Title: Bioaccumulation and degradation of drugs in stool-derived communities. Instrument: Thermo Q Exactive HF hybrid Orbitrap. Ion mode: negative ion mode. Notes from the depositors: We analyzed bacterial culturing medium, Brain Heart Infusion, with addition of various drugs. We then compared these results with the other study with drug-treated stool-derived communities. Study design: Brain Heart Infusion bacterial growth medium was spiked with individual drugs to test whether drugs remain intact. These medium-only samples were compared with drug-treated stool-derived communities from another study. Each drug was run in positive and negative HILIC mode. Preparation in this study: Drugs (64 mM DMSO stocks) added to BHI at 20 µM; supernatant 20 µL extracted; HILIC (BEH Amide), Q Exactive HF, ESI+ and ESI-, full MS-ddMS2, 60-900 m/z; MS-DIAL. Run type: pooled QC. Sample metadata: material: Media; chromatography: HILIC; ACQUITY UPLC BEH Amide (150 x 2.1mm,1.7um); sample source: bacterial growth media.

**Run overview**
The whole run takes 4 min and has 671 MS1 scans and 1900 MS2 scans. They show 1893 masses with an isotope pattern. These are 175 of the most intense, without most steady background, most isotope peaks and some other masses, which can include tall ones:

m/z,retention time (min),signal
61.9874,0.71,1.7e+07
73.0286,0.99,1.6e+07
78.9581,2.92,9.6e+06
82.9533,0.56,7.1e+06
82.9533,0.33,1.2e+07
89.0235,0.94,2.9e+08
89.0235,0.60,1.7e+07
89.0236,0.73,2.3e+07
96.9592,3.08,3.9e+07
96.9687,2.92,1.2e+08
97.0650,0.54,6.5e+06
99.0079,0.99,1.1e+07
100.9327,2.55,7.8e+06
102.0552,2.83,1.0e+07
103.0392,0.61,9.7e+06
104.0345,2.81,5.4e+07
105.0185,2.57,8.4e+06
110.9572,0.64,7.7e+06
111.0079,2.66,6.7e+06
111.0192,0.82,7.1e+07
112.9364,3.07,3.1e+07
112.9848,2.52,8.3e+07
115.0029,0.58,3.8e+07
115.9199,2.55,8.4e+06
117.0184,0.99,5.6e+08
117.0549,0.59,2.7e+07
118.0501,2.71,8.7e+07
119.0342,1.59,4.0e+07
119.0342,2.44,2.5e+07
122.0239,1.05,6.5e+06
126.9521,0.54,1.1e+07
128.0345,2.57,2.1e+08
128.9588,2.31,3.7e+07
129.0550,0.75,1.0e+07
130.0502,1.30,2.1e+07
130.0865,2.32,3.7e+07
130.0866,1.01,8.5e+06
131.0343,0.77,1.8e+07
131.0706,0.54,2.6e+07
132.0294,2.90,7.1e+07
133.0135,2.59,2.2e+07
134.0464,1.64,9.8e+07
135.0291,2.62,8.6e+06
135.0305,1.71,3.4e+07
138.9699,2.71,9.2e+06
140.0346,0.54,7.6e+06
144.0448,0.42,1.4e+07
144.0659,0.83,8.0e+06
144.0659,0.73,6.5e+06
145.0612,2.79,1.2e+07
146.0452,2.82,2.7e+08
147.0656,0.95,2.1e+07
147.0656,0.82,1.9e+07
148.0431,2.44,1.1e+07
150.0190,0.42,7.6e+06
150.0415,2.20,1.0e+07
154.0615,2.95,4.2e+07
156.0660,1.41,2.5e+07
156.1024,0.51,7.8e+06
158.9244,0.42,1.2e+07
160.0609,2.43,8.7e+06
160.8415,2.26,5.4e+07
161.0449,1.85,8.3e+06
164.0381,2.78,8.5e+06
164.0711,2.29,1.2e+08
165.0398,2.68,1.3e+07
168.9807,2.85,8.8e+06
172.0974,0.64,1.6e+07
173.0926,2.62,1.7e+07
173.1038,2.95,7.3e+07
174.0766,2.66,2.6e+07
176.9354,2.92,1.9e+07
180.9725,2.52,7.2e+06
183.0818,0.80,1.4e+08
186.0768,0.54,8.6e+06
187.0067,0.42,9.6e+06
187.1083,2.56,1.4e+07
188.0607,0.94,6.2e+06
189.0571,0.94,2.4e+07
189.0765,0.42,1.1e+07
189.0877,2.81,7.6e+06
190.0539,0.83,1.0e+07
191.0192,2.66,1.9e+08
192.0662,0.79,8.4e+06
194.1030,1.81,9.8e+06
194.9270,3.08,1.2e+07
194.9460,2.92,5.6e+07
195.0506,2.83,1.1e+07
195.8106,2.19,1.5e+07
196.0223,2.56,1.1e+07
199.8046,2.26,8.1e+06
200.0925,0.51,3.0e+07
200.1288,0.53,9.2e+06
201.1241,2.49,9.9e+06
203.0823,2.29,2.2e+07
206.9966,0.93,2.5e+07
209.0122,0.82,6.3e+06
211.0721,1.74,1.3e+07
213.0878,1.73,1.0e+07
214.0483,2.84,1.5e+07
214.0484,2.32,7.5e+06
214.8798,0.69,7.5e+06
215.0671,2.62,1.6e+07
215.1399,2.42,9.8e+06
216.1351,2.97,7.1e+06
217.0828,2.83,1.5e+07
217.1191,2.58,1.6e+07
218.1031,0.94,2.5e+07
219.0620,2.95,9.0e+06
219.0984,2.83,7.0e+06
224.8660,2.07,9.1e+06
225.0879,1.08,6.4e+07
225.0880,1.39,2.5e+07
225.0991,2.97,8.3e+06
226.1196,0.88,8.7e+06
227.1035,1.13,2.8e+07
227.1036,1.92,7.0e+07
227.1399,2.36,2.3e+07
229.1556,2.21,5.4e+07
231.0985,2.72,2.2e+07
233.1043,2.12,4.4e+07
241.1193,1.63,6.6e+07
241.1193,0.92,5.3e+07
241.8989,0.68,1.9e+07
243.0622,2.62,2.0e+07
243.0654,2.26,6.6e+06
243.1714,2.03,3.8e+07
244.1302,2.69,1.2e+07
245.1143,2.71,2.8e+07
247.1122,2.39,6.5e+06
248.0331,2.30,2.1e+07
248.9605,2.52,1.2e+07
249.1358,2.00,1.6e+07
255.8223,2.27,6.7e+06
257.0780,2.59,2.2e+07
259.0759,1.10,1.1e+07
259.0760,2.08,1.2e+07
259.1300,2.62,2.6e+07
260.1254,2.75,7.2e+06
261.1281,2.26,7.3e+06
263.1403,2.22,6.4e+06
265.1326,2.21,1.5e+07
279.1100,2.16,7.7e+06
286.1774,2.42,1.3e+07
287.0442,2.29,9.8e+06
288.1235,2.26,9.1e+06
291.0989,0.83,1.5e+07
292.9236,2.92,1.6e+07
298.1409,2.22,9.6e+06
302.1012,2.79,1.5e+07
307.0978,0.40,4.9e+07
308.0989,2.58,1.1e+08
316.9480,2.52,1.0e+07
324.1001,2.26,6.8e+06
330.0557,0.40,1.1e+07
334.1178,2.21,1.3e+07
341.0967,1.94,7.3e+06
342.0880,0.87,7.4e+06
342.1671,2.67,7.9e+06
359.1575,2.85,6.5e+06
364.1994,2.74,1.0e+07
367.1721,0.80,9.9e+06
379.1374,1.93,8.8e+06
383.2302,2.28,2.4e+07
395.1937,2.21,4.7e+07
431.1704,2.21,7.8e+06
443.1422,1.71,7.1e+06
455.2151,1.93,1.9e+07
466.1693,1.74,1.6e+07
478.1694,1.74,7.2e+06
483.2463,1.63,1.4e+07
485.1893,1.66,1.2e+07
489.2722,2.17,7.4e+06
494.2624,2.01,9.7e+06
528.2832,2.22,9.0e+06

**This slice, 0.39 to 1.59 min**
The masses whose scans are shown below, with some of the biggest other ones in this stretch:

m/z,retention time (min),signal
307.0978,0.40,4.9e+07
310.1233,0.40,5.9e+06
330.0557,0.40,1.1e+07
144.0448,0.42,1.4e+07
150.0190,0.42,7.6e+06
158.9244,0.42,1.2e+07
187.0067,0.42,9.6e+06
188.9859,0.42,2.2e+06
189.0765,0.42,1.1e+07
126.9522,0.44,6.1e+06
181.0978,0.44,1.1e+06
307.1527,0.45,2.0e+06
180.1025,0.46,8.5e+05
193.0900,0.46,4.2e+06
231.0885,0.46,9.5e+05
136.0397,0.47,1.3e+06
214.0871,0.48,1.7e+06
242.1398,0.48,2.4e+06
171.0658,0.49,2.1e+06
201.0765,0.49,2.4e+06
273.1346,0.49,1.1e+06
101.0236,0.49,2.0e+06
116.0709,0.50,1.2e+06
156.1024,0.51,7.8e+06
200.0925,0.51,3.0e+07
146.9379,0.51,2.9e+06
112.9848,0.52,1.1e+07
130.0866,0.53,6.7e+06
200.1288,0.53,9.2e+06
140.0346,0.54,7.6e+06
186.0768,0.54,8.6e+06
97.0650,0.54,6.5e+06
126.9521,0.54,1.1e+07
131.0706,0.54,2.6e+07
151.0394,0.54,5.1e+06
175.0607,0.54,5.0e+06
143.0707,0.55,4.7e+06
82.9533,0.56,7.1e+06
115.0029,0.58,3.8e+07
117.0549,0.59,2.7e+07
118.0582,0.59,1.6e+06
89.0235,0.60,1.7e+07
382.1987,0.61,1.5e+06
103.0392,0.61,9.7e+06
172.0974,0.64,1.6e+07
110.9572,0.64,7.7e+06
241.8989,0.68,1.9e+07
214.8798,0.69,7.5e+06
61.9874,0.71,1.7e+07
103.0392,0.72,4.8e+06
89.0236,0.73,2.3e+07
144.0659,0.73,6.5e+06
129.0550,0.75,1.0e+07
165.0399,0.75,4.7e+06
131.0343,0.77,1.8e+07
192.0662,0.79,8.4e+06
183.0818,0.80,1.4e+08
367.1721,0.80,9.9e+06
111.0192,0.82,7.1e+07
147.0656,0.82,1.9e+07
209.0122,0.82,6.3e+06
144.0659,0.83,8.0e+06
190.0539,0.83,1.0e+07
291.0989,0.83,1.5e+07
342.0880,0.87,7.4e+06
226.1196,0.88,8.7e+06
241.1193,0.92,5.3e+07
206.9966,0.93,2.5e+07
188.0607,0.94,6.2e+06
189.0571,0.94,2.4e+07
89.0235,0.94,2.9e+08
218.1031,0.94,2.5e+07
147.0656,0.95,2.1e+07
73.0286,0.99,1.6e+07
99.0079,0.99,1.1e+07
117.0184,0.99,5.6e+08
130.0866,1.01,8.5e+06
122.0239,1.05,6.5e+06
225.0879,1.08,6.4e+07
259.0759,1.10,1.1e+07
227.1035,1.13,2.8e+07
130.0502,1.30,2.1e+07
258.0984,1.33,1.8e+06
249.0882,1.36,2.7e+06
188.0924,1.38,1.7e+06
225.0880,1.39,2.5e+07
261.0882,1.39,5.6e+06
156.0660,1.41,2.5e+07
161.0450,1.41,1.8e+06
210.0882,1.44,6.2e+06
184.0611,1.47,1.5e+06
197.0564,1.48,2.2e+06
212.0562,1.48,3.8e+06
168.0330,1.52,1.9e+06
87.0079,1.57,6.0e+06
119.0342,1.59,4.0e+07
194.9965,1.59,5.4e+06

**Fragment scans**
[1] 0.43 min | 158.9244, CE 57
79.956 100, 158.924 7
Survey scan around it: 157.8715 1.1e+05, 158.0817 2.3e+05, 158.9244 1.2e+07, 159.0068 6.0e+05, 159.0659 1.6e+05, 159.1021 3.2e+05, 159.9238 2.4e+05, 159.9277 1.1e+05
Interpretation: Likely (sulfodisulfanyl)methane, CSSS(=O)(=O)O (CH4O3S3, [M-H]-). Confidence 0.74.
Structure candidates for CH4O3S3 [M-H]-, most likely first: (sulfodisulfanyl)methane, CSSS(=O)(=O)O: 74% | none of these: 26%

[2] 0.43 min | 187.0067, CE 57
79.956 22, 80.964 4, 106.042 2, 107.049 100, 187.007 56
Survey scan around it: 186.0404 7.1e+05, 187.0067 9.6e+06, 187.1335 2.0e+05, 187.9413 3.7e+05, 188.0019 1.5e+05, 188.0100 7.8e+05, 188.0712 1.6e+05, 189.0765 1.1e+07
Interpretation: Likely p-Cresol sulfate, Cc1ccc(OS(=O)(=O)O)cc1 (C7H8O4S, [M-H]-). Confidence 0.74. Likely class: Organic sulfuric acids and derivatives.
Assigned peaks: 107.049: C7H7O- (*Oc1ccc(C)cc1) | 187.007: C7H7O4S- (precursor)
Structure candidates for C7H8O4S [M-H]-, most likely first: p-Cresol sulfate, Cc1ccc(OS(=O)(=O)O)cc1: 74% | o-cresol sulfate, Cc1ccccc1OS(=O)(=O)O: 5% | none of these: 21%

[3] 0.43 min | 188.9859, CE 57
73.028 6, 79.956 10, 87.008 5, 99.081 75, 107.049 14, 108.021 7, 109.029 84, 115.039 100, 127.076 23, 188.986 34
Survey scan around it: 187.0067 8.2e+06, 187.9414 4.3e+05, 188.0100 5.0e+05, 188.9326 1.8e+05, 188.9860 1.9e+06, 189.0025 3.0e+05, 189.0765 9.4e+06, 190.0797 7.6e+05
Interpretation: Ion C6H5O5S-, likely [M-H]- of C6H6O5S; structure open. The spectrum may be mixed.

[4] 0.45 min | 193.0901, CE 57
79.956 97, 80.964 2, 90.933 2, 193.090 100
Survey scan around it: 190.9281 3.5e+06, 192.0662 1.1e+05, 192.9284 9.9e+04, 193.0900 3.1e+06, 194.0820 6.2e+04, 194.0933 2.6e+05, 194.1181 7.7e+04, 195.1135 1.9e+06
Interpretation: [M-H]- of C8H18O3S; best candidate, uncertain: octane-1-sulfonic acid, CCCCCCCCS(=O)(=O)O. Confidence 0.66. Likely class: Organic sulfonic acids and derivatives.
Structure candidates for C8H18O3S [M-H]-, most likely first: octane-1-sulfonic acid, CCCCCCCCS(=O)(=O)O: 66% | none of these: 34%

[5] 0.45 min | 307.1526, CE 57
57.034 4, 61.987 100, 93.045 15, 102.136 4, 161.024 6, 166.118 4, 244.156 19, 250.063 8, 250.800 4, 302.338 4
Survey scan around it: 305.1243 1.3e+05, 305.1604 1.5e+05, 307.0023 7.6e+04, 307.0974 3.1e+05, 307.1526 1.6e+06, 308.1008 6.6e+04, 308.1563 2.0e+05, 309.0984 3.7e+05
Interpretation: Unassigned.

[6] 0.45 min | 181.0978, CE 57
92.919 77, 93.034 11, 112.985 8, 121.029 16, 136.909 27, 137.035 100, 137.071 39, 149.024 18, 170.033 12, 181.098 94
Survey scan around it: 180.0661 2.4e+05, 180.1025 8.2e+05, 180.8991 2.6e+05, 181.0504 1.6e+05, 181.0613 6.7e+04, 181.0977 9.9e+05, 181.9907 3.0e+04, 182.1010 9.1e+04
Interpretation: Ion C9H13N2O2-, likely [M-H]- of C9H14N2O2; structure open. Confidence 0.75.
Assigned peaks: 93.034: C6H5O- (loss of C3H8N2O) | 121.029: C7H5O2- (loss of C2H8N2) | 137.035: C6H5N2O2- (loss of C3H8) | 137.071: C7H9N2O- (loss of C2H4O) | 181.098: C9H13N2O2- (precursor)
Structure candidates for C9H14N2O2 [M-H]-, most likely first: 5-pentan-2-yl-1H-pyrimidine-2,4-dione, CCCC(C)c1c[nH]c(=O)[nH]c1=O: 26% | CCC1(CC)C(=O)NC(=O)N=C1C (in silico): 7% | 6-methyl-5-(2-methylpropyl)-1H-pyrimidine-2,4-dione, Cc1[nH]c(=O)[nH]c(=O)c1CC(C)C: 5% | 5,5-diethyl-2-methyl-1H-pyrimidine-4,6-dione, CCC1(CC)C(=O)N=C(C)NC1=O: 3% | none of these: 59%

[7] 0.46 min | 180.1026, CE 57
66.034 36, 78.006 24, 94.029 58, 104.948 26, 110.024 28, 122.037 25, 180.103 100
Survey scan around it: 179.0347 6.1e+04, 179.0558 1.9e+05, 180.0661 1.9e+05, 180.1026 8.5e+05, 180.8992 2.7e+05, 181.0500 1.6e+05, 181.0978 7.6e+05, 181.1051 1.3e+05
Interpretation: Ion C10H14NO2-, likely [M-H]- of C10H15NO2; structure open. Confidence 0.78.
Assigned peaks: 66.034: C4H4N- (loss of C6H10O2) | 94.029: C5H4NO- (loss of C5H10O) | 110.024: C5H4NO2- (loss of C5H10) | 180.103: C10H14NO2- (precursor)
Structure candidates for C10H15NO2 [M-H]-, most likely first: Phlebopine A, CC(C)Cn1c(C=O)ccc1CO: 14% | (3-methyloxolan-2-yl)-(1H-pyrrol-2-yl)methanol, CC1CCOC1C(O)c1ccc[nH]1: 4% | (3-methyloxolan-2-yl)-(1H-pyrrol-3-yl)methanol, CC1CCOC1C(O)c1cc[nH]c1: 4% | none of these: 78%

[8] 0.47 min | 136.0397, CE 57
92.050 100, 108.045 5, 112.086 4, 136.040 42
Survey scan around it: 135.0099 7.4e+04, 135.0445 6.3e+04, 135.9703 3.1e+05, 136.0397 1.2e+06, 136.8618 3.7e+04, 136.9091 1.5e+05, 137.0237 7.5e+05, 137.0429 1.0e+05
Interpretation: Ion C7H6NO2-, likely [M-H]- of C7H7NO2; structure open. Confidence 0.87.
Assigned peaks: 92.050: C6H6N- (loss of CO2) | 108.045: C6H6NO- (loss of CO) | 136.040: C7H6NO2- (precursor)
Structure candidates for C7H7NO2 [M-H]-, most likely first: 3-Pyridylacetic acid, O=C(O)Cc1cccnc1: 37% | 2-Pyridylacetic acid, O=C(O)Cc1ccccn1: 8% | none of these: 55%

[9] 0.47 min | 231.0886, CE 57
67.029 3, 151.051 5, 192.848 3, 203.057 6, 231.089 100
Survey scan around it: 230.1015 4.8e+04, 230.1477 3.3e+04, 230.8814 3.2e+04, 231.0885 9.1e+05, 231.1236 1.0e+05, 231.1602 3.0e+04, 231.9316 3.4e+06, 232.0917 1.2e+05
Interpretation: Best ion formula, uncertain: C11H11N4O2-. This scan alone may not settle the call. Confidence 0.88.
Assigned peaks: 67.029: C3H3N2- (loss of C8H8N2O2) | 151.051: C7H7N2O2- (loss of C4H4N2) | 203.057: C9H7N4O2- (loss of C2H4) | 231.089: C11H11N4O2- (precursor)

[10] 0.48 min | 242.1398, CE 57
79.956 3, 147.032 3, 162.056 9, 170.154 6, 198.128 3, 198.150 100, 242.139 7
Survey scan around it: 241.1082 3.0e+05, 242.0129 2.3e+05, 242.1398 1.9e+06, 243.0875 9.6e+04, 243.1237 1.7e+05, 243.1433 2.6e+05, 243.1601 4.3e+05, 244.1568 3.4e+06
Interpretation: Best ion formula, uncertain: C12H20NO4-. Confidence 0.56.
Assigned peaks: 162.056: C9H8NO2- | 170.154: C10H20NO- (loss of C2O3) | 198.150: C11H20NO2- (loss of CO2) | 242.139: C12H20NO4- (precursor)

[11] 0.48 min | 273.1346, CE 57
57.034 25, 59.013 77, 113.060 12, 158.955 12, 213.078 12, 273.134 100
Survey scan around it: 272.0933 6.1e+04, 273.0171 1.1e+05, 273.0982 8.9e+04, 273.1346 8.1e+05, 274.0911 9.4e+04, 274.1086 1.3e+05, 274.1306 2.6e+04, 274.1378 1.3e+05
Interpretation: Best ion formula, uncertain: C13H21O6-. Confidence 0.85.
Assigned peaks: 57.034: C3H5O- | 59.013: C2H3O2- | 113.060: C6H9O2- (loss of C7H12O4) | 273.134: C13H21O6- (precursor)

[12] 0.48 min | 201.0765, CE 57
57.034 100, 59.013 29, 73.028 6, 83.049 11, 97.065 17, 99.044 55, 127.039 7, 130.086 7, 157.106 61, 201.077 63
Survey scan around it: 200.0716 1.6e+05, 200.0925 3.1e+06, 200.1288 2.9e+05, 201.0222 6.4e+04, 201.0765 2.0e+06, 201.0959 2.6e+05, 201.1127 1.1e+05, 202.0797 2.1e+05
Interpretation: Best ion formula, uncertain: C9H13O5-. Confidence 0.83.
Assigned peaks: 57.034: C3H5O- (loss of C6H8O4) | 59.013: C2H3O2- (loss of C7H10O3) | 73.028: C3H5O2- (loss of C6H8O3) | 83.049: C5H7O- (loss of C4H6O4) | 97.065: C6H9O- (loss of C3H4O4) | 99.044: C5H7O2- (loss of C4H6O3) | 127.039: C6H7O3- (loss of C3H6O2) | 201.077: C9H13O5- (precursor)

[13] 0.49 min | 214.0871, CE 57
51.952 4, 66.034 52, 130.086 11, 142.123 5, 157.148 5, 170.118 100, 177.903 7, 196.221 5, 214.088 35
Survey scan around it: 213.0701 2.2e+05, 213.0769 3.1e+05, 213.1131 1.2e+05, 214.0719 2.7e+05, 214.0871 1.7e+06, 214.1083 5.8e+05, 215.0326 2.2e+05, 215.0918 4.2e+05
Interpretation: Ion formula C13H12NO2-; adduct and structure open. Some main peaks are unassigned, so the spectrum may be mixed.

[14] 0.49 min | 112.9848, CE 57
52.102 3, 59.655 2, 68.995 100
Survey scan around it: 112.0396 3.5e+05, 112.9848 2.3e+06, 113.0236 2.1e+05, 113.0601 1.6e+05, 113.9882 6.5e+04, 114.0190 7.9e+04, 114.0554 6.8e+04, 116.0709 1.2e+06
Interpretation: Likely Trifluoroacetic acid, O=C(O)C(F)(F)F (C2HF3O2, [M-H]-). Confidence 0.77. Likely class: Carboxylic acids and derivatives. This scan alone may not settle the call.
Assigned peaks: 68.995: CF3- (loss of CO2)
Structure candidates for C2HF3O2 [M-H]-, most likely first: Trifluoroacetic acid, O=C(O)C(F)(F)F: 77% | none of these: 23%

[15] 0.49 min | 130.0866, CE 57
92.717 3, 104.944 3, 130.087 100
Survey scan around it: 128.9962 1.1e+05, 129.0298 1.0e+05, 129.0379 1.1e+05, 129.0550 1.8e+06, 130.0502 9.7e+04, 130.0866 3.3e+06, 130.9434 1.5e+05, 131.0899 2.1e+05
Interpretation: Best ion formula, uncertain: C6H12NO2-. This scan alone may not settle the call.

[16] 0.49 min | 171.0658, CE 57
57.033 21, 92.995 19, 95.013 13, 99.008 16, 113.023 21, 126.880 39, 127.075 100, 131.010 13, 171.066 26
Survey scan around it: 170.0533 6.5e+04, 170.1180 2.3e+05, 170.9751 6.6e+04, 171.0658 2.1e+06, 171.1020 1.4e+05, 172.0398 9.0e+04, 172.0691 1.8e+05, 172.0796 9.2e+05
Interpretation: Best ion formula, uncertain: C8H11O4-. Confidence 0.83.
Assigned peaks: 57.033: C3H5O- (loss of C5H6O3) | 95.013: C5H3O2- (loss of C3H8O2) | 99.008: C4H3O3- (loss of C4H8O) | 113.023: C5H5O3- (loss of C3H6O) | 127.075: C7H11O2- (loss of CO2) | 171.066: C8H11O4- (precursor)

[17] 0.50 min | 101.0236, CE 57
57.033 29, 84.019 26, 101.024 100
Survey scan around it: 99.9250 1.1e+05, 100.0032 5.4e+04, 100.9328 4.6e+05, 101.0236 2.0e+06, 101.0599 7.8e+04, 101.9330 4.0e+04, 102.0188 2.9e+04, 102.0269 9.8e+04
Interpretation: Ion formula C4H5O3-; adduct and structure open. This scan alone may not settle the call. Confidence 0.90.
Assigned peaks: 57.033: C3H5O- (loss of CO2) | 101.024: C4H5O3- (precursor)

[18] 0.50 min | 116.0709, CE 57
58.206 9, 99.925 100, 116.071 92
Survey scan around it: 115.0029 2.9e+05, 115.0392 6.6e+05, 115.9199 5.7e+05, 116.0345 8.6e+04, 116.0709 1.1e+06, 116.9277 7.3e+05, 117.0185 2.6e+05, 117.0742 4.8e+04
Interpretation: Ion formula C5H10NO2-; adduct and structure open. This scan alone may not settle the call.

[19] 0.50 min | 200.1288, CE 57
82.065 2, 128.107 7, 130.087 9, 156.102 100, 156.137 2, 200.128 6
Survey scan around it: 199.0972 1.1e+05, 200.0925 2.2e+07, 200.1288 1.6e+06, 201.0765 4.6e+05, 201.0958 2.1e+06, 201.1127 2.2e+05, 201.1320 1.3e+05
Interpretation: Ion C10H18NO3-, likely [M-H]- of C10H19NO3; structure open. Confidence 0.87. Likely class: Carboxylic acids and derivatives. The spectrum may be mixed.
Assigned peaks: 128.107: C7H14NO- (loss of C3H4O2) | 130.087: C6H12NO2- (loss of C4H6O) | 156.102: C8H14NO2- (loss of C2H4O) | 200.128: C10H18NO3- (precursor)

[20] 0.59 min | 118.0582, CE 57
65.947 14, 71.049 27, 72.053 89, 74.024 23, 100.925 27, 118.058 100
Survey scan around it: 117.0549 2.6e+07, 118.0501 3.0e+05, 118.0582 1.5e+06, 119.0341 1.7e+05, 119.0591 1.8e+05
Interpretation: Best ion formula, uncertain: C5H9O3-. What was isolated is the M+1 isotope of that ion.

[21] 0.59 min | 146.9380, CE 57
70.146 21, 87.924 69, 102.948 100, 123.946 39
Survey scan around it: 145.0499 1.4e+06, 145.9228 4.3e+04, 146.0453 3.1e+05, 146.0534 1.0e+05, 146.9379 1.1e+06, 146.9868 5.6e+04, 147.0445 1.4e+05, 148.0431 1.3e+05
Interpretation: Probably not a sample metabolite as such: iron adduct ion, FeC2H3O4-. Confidence 0.96.

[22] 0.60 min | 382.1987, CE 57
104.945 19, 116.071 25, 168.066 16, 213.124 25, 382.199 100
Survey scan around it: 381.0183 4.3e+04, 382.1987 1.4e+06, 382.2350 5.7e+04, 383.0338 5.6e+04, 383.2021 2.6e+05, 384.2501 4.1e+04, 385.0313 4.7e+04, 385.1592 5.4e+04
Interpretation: Ion formula C18H28N3O6-; adduct and structure open. This scan alone may not settle the call. Confidence 0.98.
Assigned peaks: 116.071: C5H10NO2- | 168.066: C8H10NO3- | 213.124: C10H17N2O3- (loss of C8H11NO3) | 382.199: C18H28N3O6- (precursor)

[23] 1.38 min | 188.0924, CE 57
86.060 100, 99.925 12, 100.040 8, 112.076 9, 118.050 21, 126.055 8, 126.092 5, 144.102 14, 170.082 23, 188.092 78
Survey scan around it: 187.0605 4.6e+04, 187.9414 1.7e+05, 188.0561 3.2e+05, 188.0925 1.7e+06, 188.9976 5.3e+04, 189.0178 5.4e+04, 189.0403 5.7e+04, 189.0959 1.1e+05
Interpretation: Ion formula C8H14NO4-; adduct and structure open. Confidence 1.00.
Assigned peaks: 86.060: C4H8NO- (loss of C4H6O3) | 100.040: C4H6NO2- (loss of C4H8O2) | 112.076: C6H10NO- (loss of C2H4O3) | 118.050: C4H8NO3- (loss of C4H6O) | 126.055: C6H8NO2- (loss of C2H6O2) | 126.092: C7H12NO- (loss of CH2O3) | 144.102: C7H14NO2- (loss of CO2) | 170.082: C8H12NO3- (loss of H2O) | 188.092: C8H14NO4- (precursor)

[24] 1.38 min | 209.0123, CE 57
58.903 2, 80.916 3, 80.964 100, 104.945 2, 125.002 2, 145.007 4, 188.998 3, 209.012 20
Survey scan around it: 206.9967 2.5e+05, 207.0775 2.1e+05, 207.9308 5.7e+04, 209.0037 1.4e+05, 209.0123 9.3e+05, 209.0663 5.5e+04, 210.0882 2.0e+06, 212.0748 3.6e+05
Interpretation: Ion C6H9O6S-, likely [M-H]- of C6H10O6S; structure open. Confidence 0.99.
Assigned peaks: 80.964: HO3S- (loss of C6H8O3) | 209.012: C6H9O6S- (precursor)

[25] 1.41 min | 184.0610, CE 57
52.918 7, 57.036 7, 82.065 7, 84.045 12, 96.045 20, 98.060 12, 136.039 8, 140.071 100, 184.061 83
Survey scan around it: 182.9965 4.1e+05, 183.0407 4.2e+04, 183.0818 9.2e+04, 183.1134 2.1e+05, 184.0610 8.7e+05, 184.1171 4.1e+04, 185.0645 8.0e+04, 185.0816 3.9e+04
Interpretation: Ion formula C8H10NO4-; adduct and structure open. Confidence 1.00.
Assigned peaks: 82.065: C5H8N- (loss of C3H2O4) | 84.045: C4H6NO- (loss of C4H4O3) | 96.045: C5H6NO- (loss of C3H4O3) | 98.060: C5H8NO- (loss of C3H2O3) | 136.039: C7H6NO2- (loss of CH4O2) | 140.071: C7H10NO2- (loss of CO2) | 184.061: C8H10NO4- (precursor)

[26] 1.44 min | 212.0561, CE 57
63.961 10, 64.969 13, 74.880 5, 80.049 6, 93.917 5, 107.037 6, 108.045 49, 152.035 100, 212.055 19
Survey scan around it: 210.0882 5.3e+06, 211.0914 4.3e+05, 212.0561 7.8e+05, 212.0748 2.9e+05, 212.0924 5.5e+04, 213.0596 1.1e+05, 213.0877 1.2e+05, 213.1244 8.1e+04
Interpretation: Ion formula C9H10NO5-; adduct and structure open. Confidence 0.99.
Assigned peaks: 80.049: C5H6N- (loss of C4H4O5) | 108.045: C6H6NO- (loss of C3H4O4) | 152.035: C7H6NO3- (loss of C2H4O2) | 212.055: C9H10NO5- (precursor)

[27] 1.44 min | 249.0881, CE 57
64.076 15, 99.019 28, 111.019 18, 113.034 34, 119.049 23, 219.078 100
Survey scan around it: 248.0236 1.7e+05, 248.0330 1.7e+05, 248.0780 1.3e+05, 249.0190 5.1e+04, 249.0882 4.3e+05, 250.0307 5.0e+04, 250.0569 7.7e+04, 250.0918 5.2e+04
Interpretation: Ion formula C12H13N2O4-; adduct and structure open. Confidence 0.98. Likely class: Carboxylic acids and derivatives.
Assigned peaks: 99.019: C3H3N2O2- (loss of C9H10O2) | 111.019: C4H3N2O2- (loss of C8H10O2) | 113.034: C4H5N2O2- (loss of C8H8O2) | 119.049: C8H7O- (loss of C4H6N2O3) | 219.078: C11H11N2O3- (loss of CH2O)

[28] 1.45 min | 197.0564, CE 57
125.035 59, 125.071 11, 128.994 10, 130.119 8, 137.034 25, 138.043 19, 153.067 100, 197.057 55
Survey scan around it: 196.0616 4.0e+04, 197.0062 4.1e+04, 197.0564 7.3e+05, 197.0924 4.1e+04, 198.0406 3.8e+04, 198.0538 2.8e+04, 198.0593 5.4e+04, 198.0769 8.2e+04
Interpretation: Ion formula C8H9N2O4-; adduct and structure open. Confidence 1.00.
Assigned peaks: 125.035: C5H5N2O2- (loss of C3H4O2) | 125.071: C6H9N2O- (loss of C2O3) | 128.994: C3HN2O4- (loss of C5H8) | 137.034: C6H5N2O2- (loss of C2H4O2) | 153.067: C7H9N2O2- (loss of CO2) | 197.057: C8H9N2O4- (precursor)

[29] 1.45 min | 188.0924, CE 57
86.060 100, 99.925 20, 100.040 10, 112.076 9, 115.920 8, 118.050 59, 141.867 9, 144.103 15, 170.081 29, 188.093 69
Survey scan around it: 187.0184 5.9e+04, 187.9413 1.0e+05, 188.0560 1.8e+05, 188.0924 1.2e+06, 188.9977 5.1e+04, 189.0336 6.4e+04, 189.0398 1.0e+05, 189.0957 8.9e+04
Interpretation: Ion formula C8H14NO4-; adduct and structure open. Confidence 1.00.
Assigned peaks: 86.060: C4H8NO- (loss of C4H6O3) | 100.040: C4H6NO2- (loss of C4H8O2) | 112.076: C6H10NO- (loss of C2H4O3) | 118.050: C4H8NO3- (loss of C4H6O) | 144.103: C7H14NO2- (loss of CO2) | 170.081: C8H12NO3- (loss of H2O) | 188.093: C8H14NO4- (precursor)

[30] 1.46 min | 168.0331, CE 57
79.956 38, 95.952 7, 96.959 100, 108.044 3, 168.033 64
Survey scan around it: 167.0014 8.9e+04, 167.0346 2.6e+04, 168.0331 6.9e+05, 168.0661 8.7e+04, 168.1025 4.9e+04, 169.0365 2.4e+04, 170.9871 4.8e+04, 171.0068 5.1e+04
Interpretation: Ion formula C4H10NO4S-; adduct and structure open. Confidence 1.00. Likely class: Organic sulfuric acids and derivatives.
Assigned peaks: 96.959: HO4S- (loss of C4H9N) | 168.033: C4H10NO4S- (precursor)

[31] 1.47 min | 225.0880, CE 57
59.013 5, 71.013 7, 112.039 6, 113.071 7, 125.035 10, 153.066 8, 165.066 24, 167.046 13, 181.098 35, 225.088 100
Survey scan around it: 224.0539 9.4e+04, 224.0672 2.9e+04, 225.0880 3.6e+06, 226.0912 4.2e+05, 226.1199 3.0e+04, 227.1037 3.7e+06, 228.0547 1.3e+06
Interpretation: Ion formula C10H13N2O4-; adduct and structure open. Confidence 1.00. Likely class: Carboxylic acids and derivatives.
Assigned peaks: 59.013: C2H3O2- (loss of C8H10N2O2) | 71.013: C3H3O2- (loss of C7H10N2O2) | 112.039: C5H6NO2- (loss of C5H7NO2) | 113.071: C5H9N2O- (loss of C5H4O3) | 125.035: C5H5N2O2- (loss of C5H8O2) | 153.066: C7H9N2O2- (loss of C3H4O2) | 165.066: C8H9N2O2- (loss of C2H4O2) | 167.046: C7H7N2O3- (loss of C3H6O) | 181.098: C9H13N2O2- (loss of CO2) | 225.088: C10H13N2O4- (precursor)

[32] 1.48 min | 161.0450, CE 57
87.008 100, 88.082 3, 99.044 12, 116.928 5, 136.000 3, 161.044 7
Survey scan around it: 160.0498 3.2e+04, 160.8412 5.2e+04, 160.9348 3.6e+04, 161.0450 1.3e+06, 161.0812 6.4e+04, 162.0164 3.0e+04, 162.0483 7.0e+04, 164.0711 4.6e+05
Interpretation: Ion formula C6H9O5-; adduct and structure open. Confidence 1.00.
Assigned peaks: 87.008: C3H3O3- (loss of C3H6O2) | 99.044: C5H7O2- (loss of CH2O3) | 161.044: C6H9O5- (precursor)

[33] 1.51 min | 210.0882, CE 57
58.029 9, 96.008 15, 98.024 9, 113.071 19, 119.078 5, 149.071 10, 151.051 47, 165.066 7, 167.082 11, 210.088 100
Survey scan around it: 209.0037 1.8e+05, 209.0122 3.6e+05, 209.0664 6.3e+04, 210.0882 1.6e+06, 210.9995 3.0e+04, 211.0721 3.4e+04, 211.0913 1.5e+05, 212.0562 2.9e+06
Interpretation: Ion C9H12N3O3-, likely [M-H]- of C9H13N3O3; structure open. Confidence 0.79. Likely class: Carboxylic acids and derivatives.
Assigned peaks: 58.029: C2H4NO- (loss of C7H8N2O2) | 96.008: C4H2NO2- (loss of C5H10N2O) | 98.024: C4H4NO2- (loss of C5H8N2O) | 113.071: C5H9N2O- (loss of C4H3NO2) | 149.071: C8H9N2O- (loss of CH3NO2) | 151.051: C7H7N2O2- (loss of C2H5NO) | 165.066: C8H9N2O2- (loss of CH3NO) | 167.082: C8H11N2O2- (loss of HNCO) | 210.088: C9H12N3O3- (precursor)
Structure candidates for C9H13N3O3 [M-H]-, most likely first: NC(=O)CC1NC(=O)C2CCCN2C1=O (in silico): 12% | none of these: 88%

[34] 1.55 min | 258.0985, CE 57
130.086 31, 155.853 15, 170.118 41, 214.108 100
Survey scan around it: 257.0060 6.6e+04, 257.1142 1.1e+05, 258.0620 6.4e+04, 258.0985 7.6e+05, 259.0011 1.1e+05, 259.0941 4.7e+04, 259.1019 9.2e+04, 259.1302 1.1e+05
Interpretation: Ion C11H16NO6-, likely [M-H]- of C11H17NO6; structure open. Confidence 0.97. Likely class: Carboxylic acids and derivatives.
Assigned peaks: 130.086: C6H12NO2- (loss of C5H4O4) | 170.118: C9H16NO2- (loss of C2O4) | 214.108: C10H16NO4- (loss of CO2)

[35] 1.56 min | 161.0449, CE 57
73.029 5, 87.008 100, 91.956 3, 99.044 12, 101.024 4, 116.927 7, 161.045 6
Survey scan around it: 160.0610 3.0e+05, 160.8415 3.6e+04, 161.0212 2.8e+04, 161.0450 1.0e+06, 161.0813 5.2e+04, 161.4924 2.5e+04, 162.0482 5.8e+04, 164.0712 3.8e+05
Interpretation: Ion formula C6H9O5-; adduct and structure open. Confidence 1.00.
Assigned peaks: 73.029: C3H5O2- (loss of C3H4O3) | 87.008: C3H3O3- (loss of C3H6O2) | 99.044: C5H7O2- (loss of CH2O3) | 101.024: C4H5O3- (loss of C2H4O2) | 161.045: C6H9O5- (precursor)

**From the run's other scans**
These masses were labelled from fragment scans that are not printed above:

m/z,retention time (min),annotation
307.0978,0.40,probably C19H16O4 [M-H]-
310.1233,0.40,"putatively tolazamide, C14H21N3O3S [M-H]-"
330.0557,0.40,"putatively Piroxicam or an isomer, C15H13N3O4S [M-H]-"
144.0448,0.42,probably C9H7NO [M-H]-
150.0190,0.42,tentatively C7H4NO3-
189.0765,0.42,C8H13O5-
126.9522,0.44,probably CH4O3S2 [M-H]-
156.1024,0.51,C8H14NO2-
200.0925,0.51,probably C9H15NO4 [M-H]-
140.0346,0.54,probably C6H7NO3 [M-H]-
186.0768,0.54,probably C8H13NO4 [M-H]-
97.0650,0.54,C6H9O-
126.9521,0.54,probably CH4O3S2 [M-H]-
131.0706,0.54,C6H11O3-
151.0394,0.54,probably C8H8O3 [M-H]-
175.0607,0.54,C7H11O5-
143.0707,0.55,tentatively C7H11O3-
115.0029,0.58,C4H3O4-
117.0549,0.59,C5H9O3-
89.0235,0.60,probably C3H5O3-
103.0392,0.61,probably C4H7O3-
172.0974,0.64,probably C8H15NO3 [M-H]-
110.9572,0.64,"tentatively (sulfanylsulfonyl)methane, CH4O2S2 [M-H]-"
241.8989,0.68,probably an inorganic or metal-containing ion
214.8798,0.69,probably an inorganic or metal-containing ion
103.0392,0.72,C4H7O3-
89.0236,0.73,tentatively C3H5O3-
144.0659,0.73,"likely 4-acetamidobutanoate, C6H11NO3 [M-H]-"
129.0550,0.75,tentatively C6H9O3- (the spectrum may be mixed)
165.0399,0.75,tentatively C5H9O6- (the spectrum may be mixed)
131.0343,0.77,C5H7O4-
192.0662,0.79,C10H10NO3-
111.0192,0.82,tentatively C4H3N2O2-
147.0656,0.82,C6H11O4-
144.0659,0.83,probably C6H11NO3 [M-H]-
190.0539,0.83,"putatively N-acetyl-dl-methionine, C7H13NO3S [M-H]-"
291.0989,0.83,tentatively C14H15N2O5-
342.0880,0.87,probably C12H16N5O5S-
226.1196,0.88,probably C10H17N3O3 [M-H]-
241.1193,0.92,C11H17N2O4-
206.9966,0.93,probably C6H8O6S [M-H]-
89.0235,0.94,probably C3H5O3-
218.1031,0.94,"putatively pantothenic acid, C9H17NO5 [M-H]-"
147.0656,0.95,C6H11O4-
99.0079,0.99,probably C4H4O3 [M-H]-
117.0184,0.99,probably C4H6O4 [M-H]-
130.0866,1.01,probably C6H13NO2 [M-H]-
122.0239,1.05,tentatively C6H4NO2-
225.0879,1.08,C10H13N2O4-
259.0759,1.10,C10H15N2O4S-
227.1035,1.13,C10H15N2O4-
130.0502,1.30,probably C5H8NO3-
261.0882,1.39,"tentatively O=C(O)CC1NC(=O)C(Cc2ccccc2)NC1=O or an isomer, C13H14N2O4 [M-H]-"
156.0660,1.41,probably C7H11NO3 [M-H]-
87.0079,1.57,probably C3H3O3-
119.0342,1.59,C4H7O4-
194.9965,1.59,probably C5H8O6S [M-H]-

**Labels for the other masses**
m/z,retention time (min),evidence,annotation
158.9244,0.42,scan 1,"likely (sulfodisulfanyl)methane, CH4O3S3 [M-H]-"
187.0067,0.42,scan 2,"likely p-Cresol sulfate, C7H8O4S [M-H]-"
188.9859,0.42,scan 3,probably C6H6O5S [M-H]- (the spectrum may be mixed)
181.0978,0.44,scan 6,probably C9H14N2O2 [M-H]-
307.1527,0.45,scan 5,unknown
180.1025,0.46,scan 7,probably C10H15NO2 [M-H]-
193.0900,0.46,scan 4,"tentatively octane-1-sulfonic acid, C8H18O3S [M-H]-, usually a lab contaminant"
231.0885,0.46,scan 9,tentatively C11H11N4O2-
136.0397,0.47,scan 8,probably C7H7NO2 [M-H]-
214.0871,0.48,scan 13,probably C13H12NO2- (the spectrum may be mixed)
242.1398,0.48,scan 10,tentatively C12H20NO4-
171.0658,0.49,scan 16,tentatively C8H11O4-
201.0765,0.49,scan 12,tentatively C9H13O5-
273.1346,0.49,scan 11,tentatively C13H21O6-
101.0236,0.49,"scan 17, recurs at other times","probably C4H5O3- (perhaps background, or a peak's tail)"
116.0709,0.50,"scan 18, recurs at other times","probably C5H10NO2- (perhaps background, or a peak's tail)"
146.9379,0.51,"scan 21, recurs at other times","probably an iron adduct ion (perhaps background, or a peak's tail)"
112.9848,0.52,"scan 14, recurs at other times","likely Trifluoroacetic acid, C2HF3O2 [M-H]-, usually a lab contaminant (perhaps background, or a peak's tail)"
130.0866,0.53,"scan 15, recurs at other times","tentatively C6H12NO2- (perhaps background, or a peak's tail)"
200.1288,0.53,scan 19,probably C10H19NO3 [M-H]- (the spectrum may be mixed)
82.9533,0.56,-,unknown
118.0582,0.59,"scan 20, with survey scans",probably an isotope peak of 117.0549
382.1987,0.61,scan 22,probably C18H28N3O6-
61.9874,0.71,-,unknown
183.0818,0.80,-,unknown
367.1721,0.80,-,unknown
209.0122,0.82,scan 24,probably C6H10O6S [M-H]-
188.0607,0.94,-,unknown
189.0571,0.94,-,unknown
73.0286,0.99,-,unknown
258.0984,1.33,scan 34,probably C11H17NO6 [M-H]-
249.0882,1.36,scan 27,C12H13N2O4-
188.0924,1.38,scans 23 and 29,C8H14NO4-
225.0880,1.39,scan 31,C10H13N2O4-
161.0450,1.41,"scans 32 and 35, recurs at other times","C6H9O5- (perhaps background, or a peak's tail)"
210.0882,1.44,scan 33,probably C9H13N3O3 [M-H]-
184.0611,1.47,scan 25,C8H10NO4-
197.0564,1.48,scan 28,C8H9N2O4-
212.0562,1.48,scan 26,C9H10NO5-
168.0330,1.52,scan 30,C4H10NO4S-